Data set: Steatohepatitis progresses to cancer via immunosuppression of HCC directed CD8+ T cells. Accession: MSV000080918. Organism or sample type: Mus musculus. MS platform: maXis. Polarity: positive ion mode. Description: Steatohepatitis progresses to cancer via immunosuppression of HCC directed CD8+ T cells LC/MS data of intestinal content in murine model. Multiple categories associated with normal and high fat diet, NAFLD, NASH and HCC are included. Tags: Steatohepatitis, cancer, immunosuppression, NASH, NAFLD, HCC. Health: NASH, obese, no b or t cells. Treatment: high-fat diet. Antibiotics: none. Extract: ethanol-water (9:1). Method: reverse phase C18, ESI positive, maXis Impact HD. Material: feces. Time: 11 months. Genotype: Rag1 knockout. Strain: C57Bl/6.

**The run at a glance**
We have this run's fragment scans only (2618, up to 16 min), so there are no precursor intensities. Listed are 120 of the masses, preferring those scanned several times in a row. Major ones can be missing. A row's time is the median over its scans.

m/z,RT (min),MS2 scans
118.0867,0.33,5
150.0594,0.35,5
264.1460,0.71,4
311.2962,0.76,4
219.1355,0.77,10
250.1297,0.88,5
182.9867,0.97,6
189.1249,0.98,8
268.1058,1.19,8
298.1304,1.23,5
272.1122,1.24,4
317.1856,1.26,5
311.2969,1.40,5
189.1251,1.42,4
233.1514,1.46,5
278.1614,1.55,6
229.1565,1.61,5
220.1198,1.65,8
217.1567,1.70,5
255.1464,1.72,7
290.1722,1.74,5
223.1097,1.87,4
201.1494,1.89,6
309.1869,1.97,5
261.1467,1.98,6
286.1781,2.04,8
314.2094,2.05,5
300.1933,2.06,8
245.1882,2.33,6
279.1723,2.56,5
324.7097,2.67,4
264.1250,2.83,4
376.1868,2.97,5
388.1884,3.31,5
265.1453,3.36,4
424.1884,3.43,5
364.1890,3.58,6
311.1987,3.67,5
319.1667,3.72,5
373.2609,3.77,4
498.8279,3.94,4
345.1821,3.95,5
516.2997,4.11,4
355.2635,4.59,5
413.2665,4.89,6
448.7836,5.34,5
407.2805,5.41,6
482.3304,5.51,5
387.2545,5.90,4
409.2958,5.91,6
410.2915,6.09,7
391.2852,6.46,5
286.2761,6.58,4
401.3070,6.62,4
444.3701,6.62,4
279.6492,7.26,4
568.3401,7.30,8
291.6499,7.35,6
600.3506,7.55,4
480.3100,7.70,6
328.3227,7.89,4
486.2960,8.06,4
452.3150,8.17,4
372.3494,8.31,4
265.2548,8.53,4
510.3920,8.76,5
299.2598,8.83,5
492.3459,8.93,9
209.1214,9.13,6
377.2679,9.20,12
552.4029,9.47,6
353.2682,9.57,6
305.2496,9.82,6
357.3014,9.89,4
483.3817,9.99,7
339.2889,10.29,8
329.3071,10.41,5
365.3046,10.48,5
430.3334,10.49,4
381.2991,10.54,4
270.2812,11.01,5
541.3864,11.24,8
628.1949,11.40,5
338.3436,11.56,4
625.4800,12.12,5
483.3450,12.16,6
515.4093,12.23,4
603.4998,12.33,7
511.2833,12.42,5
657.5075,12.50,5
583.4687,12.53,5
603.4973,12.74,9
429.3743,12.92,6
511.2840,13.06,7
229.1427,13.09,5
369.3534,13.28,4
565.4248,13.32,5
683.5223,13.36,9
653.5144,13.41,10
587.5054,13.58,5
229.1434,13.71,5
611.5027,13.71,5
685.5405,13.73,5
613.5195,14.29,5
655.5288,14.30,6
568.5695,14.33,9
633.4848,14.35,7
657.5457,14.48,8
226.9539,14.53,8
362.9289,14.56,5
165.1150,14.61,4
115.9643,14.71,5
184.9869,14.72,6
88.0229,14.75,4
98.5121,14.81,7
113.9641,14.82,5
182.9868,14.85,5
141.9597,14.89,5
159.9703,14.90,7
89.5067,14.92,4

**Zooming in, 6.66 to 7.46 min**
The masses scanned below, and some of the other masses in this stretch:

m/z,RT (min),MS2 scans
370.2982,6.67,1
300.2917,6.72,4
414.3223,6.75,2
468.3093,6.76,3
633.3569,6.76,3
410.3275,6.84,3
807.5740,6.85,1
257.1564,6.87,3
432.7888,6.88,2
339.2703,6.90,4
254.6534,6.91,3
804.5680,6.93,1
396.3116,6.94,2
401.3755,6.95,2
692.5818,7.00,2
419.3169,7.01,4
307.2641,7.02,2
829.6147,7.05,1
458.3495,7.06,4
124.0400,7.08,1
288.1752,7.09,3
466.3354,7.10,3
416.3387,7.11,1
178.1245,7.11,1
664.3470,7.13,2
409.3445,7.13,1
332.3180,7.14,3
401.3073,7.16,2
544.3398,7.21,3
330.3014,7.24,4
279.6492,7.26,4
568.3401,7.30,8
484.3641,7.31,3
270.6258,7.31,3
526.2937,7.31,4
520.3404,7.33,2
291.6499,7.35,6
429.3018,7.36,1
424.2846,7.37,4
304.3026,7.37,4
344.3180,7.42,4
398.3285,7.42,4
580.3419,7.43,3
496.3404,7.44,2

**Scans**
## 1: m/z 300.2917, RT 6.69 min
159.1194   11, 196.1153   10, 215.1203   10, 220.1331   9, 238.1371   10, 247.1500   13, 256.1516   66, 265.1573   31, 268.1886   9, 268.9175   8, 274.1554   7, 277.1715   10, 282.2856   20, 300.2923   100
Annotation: Ion formula probably C18H38NO2+. Some main peaks are unassigned, so the spectrum may be mixed.

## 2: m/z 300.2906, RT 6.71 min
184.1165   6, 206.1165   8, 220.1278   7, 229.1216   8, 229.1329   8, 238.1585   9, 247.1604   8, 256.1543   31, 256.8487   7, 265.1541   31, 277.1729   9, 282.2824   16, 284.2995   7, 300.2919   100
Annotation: Ion formula probably C18H38NO2+.

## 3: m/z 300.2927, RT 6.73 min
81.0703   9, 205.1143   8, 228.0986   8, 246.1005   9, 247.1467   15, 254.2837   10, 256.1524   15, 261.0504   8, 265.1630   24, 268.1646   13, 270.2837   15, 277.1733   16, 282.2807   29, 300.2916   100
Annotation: Ion formula C18H38NO2+; adduct and structure open. A better scan would help confirm this.

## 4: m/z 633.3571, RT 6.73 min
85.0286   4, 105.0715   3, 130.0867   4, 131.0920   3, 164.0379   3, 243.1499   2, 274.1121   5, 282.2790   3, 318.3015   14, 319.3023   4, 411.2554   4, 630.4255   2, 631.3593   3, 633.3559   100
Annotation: By mass alone: 105.0715 C8H9+, 85.0286 C4H5O2+. Formula: undetermined. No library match.

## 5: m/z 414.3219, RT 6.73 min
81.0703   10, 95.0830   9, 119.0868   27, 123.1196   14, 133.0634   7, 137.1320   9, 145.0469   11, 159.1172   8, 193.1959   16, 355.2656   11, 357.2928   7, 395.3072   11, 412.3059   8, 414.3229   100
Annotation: By mass alone: 159.1172 C12H15+, 119.0868 C9H11+, 81.0703 C6H9+. Formula: undetermined. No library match.

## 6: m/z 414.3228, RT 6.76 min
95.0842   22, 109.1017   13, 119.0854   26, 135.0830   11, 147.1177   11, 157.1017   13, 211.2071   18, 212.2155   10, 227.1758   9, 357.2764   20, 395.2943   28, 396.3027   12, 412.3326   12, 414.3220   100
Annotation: Ion formula probably C23H44NO5+. This ion alone may not settle the call.

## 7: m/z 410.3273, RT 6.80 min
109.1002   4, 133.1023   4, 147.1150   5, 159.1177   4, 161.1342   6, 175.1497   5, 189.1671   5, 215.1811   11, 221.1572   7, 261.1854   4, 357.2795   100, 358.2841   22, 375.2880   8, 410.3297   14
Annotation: Likely formula C24H40O4 ([M+NH4]+, ion C24H44NO4+). Confidence 0.96.
Annotated peaks:
  m/z 410.3297 precursor
  m/z 375.2880 C24H39O3+ (H2O + NH3 lost)
  m/z 357.2795 C24H37O2+ (2 H2O + NH3 lost)
  m/z 215.1811 C16H23+
  m/z 175.1497 C13H19+
  m/z 161.1342 C12H17+
  m/z 133.1023 C10H13+
Candidates for C24H40O4 [M+NH4]+, with the chance of each:
  Deoxycholic acid, CC(CCC(=O)O)C1CCC2C3CCC4CC(O)CCC4(C)C3CC(O)C12C, p=20%
  Hyodeoxycholic acid, CC(CCC(=O)O)C1CCC2C3CC(O)C4CC(O)CCC4(C)C3CCC12C, p=12%
  ChenoDeoxyCholic acid, CC(CCC(=O)O)C1CCC2C3C(O)CC4CC(O)CCC4(C)C3CCC12C, p=8%
  11beta,12beta-Dihydroxy-5beta-cholan-24-oic Acid, CC(CCC(=O)O)C1CCC2C3CCC4CCCCC4(C)C3C(O)C(O)C12C, p=7%
  CC(CCC(=O)O)C1CCC2C3CCC4CC(O)CCC4(C)C3C(O)CC12C, p=6%
  other, p=47%

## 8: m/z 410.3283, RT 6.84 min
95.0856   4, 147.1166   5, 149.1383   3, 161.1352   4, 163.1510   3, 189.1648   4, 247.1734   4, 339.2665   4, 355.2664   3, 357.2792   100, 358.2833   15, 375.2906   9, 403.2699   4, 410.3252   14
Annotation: [M+NH4]+ of C24H40O4; probably ChenoDeoxyCholic acid, CC(CCC(=O)O)C1CCC2C3C(O)CC4CC(O)CCC4(C)C3CCC12C or a near isomer. Confidence 0.84.
Annotated peaks:
  m/z 410.3252 precursor
  m/z 375.2906 C24H39O3+ (H2O + NH3 lost)
  m/z 357.2792 C24H37O2+ (2 H2O + NH3 lost)
  m/z 147.1166 C11H15+

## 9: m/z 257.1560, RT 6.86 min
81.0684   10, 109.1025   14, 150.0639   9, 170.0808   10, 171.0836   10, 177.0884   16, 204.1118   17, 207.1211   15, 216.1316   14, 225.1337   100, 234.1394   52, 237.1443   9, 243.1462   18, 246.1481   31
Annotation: By mass alone: 109.1025 C8H13+. Formula: undetermined. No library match.

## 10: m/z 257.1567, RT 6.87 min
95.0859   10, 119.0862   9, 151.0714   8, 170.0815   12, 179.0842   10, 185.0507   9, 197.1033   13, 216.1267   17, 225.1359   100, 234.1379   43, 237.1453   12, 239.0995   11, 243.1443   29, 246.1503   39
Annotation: By mass alone: 95.0859 C7H11+. Formula: undetermined. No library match.

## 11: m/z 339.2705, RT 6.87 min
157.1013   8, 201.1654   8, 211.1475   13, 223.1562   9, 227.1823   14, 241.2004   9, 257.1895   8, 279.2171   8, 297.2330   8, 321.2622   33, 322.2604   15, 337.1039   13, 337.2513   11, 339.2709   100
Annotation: Ion formula probably C24H35O+. A better scan would help confirm this.

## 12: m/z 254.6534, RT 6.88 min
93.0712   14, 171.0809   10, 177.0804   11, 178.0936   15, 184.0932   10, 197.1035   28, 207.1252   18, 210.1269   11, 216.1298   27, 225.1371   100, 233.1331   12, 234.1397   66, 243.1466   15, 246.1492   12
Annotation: Formula: undetermined. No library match.

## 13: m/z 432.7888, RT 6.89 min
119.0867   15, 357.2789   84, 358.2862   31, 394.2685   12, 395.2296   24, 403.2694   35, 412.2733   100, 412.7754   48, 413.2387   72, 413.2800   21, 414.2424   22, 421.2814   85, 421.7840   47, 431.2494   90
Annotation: By mass alone: 119.0867 C9H11+. Formula: undetermined. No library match.

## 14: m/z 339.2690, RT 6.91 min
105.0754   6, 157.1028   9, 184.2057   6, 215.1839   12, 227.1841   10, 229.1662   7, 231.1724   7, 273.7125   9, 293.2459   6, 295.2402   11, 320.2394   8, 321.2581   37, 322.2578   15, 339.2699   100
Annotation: Ion formula probably C24H35O+.

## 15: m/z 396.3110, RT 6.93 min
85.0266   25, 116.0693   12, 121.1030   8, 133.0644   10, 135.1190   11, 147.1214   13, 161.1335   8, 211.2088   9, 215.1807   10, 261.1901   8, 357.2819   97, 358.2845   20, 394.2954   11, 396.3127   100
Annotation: Ion formula probably C23H42NO4+. A better scan would help confirm this. Some main peaks are unassigned, so the spectrum may be mixed.

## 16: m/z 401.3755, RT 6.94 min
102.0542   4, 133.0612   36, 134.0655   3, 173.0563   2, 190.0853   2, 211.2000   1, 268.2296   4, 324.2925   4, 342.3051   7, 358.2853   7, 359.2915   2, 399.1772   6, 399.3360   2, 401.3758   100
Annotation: By mass alone: 102.0542 C4H8NO2+. Candidate ion formulas, none certain: C23H49N2O3+, score 0.11. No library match.

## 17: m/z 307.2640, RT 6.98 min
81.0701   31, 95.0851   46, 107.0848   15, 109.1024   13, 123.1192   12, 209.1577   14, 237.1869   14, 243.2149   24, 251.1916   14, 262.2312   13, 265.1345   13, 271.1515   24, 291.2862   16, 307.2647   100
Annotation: Ion formula C20H35O2+; adduct and structure open.

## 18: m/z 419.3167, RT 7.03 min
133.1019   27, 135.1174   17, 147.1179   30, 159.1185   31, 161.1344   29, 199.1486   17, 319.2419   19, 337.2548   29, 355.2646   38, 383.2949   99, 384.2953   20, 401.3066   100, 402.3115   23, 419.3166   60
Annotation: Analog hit: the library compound | CC(CCC(=O)OCCCO)C1CCC2C3C(=O)CC4CC(O)CCC4(C)C3CCC12C | [M+H]+ | delta -30.0106 | -CH2O. Likely C26H42O4, observed as [M+H]+. The scaffold is a hypothesis.
Annotated peaks:
  m/z 419.3166 precursor
  m/z 401.3066 C26H41O3+ (H2O lost)
  m/z 383.2949 C26H39O2+ (2 H2O lost)
  m/z 355.2646 C24H35O2+
  m/z 337.2548 C24H33O+
  m/z 319.2419 C24H31+
  m/z 199.1486 C15H19+
  m/z 161.1344 C12H17+
  m/z 159.1185 C12H15+
  m/z 147.1179 C11H15+
  m/z 135.1174 C10H15+
  m/z 133.1019 C10H13+

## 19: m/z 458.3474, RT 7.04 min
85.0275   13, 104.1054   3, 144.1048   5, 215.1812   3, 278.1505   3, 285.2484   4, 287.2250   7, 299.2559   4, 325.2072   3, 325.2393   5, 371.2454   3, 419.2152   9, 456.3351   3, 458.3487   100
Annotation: Ion formula probably C25H48NO6+. A better scan would help confirm this.

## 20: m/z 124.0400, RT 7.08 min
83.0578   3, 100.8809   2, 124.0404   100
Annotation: Ion formula C6H6NO2+; adduct and structure open. A better scan would help confirm this.

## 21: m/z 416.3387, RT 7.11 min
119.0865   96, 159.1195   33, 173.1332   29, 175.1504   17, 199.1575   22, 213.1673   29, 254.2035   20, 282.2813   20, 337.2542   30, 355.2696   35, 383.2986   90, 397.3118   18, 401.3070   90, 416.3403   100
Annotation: Ion formula probably C23H46NO5+. A better scan would help confirm this. Some main peaks are unassigned, so the spectrum may be mixed.

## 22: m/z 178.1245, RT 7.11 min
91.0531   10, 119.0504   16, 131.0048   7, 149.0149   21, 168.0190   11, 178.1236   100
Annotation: Ion formula probably C11H16NO+. A better scan would help confirm this.

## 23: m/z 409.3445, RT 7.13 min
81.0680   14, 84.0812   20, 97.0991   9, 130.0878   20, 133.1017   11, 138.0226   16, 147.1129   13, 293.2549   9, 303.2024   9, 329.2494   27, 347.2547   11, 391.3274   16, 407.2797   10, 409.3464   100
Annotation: Ion formula C24H45N2O3+; adduct and structure open. A better scan would help confirm this.

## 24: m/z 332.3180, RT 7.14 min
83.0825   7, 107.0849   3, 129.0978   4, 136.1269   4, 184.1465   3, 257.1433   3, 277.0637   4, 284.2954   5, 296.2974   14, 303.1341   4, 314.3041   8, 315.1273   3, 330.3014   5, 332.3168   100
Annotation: Ion formula probably C19H42NO3+.

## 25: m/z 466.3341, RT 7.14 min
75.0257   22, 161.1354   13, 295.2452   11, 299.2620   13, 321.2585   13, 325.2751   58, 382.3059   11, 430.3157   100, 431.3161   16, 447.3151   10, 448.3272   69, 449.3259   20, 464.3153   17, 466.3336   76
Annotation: Ion formula C27H48NO3S+; adduct and structure open. A better scan would help confirm this. Confidence 0.93.
Annotated peaks:
  m/z 466.3336 precursor
  m/z 448.3272 C27H46NO2S+ (H2O lost)
  m/z 430.3157 C27H44NOS+ (2 H2O lost)
  m/z 325.2751 C20H37O3+
  m/z 321.2585 C24H33+
  m/z 295.2452 C19H35S+
  m/z 161.1354 C9H21S+
  m/z 75.0257 C3H7S+
Candidates for C27H47NO3S [M+H]+, with the chance of each:
  CSCCNC(=O)CCC(C)C1CCC2C3CCC4CC(O)CCC4(C)C3CC(O)C12C, p=11%
  CSCCNC(=O)CCC(C)C1CCC2C3C(O)CC4CC(O)CCC4(C)C3CCC12C, p=8%
  other, p=81%

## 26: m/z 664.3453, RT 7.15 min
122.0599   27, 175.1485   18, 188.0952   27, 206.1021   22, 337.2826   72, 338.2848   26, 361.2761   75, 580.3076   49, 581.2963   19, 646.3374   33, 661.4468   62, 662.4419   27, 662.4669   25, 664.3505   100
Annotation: Ion formula probably C31H55NO12P+. A better scan would help confirm this.

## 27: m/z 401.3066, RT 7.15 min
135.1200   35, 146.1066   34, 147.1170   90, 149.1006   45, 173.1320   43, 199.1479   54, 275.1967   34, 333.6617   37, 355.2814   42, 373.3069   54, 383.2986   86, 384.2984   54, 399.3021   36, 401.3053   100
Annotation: Ion formula C26H41O3+; adduct and structure open. Some main peaks are unassigned, so the spectrum may be mixed.

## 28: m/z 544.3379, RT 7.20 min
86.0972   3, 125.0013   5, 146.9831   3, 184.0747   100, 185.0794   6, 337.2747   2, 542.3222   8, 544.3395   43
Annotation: A weak lead: LPC 20:4, C28H50NO7P, [M+H]+. Confidence 0.53.
Annotated peaks:
  m/z 544.3395 precursor
  m/z 184.0747 C5H15NO4P+
  m/z 125.0013 C2H6O4P+

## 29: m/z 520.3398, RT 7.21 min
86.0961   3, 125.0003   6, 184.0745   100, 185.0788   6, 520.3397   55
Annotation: Likely the lipid LPC 18:2 (C26H50NO7P, [M+H]+). Confidence 0.84.
Annotated peaks:
  m/z 520.3397 precursor
  m/z 184.0745 C5H15NO4P+
  m/z 125.0003 C2H6O4P+

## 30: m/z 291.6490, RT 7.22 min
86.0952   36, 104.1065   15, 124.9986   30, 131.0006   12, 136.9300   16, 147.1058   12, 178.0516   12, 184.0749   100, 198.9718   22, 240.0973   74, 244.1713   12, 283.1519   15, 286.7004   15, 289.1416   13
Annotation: Formula: undetermined. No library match.

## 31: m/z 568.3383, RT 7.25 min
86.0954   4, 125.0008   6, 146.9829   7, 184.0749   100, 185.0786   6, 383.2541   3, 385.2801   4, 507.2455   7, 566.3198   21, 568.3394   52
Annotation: A weak lead: LPC 22:6, C30H50NO7P, [M+H]+. A better scan would help confirm this. Confidence 0.54.
Annotated peaks:
  m/z 568.3394 precursor
  m/z 184.0749 C5H15NO4P+
  m/z 125.0008 C2H6O4P+

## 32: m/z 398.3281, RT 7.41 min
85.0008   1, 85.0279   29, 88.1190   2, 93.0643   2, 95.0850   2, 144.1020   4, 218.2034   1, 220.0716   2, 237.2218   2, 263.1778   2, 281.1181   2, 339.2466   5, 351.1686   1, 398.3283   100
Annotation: Ion formula C23H44NO4+; adduct and structure open. Confidence 0.98. Class: Fatty Acyls.
Annotated peaks:
  m/z 398.3283 precursor
  m/z 237.2218 C16H29O+
  m/z 144.1020 C7H14NO2+
  m/z 95.0850 C7H11+
  m/z 85.0279 C4H5O2+

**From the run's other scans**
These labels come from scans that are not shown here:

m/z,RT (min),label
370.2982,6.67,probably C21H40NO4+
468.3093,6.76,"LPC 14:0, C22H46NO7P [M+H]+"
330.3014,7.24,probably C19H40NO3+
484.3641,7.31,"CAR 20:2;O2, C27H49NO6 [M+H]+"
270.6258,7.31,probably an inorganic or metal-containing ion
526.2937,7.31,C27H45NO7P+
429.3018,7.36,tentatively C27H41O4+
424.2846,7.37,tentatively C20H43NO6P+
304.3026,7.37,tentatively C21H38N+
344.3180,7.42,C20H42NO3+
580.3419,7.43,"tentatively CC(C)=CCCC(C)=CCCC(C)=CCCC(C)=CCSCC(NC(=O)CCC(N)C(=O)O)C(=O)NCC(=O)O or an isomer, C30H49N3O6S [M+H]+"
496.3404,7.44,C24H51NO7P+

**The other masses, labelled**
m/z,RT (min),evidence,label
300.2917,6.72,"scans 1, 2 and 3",tentatively C18H38NO2+ (the spectrum may be mixed)
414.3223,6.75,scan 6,tentatively C23H44NO5+
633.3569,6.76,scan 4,unlabelled
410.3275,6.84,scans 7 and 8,"likely ChenoDeoxyCholic acid or an isomer, C24H40O4 [M+NH4]+"
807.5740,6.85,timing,probably [2M+Na]+ of the molecule that gives 410.3275 (likely ChenoDeoxyCholic acid or an isomer)
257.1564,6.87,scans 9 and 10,unlabelled
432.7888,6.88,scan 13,unlabelled
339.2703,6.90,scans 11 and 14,tentatively C24H35O+
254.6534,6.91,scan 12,unlabelled
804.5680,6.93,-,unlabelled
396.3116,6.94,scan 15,tentatively C23H42NO4+ (the spectrum may be mixed)
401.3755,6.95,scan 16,unlabelled
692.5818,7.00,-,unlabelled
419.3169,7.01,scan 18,probably C26H42O4 [M+H]+
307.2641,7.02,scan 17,probably C20H35O2+
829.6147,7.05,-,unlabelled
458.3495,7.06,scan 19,tentatively C25H48NO6+
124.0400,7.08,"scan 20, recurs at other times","probably C6H6NO2+ (perhaps background, or a peak's tail)"
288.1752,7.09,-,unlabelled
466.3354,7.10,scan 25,probably C27H48NO3S+
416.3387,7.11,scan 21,tentatively C23H46NO5+ (the spectrum may be mixed)
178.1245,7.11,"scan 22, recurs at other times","tentatively C11H16NO+ (perhaps background, or a peak's tail)"
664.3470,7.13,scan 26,tentatively C31H55NO12P+
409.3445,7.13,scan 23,probably C24H45N2O3+
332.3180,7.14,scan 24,tentatively C19H42NO3+
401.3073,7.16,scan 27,probably C26H41O3+ (the spectrum may be mixed)
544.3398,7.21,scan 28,"tentatively LPC 20:4, C28H50NO7P [M+H]+"
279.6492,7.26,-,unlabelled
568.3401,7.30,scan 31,"tentatively LPC 22:6, C30H50NO7P [M+H]+"
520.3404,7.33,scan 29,"likely LPC 18:2, C26H50NO7P [M+H]+"
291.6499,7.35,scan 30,unlabelled
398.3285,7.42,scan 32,C23H44NO4+

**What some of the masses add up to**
- At 6.84 min, 2 masses probably come from one molecule, likely ChenoDeoxyCholic acid or an isomer (C24H40O4): 410.3275 [M+NH4]+ and 807.5740 [2M+Na]+.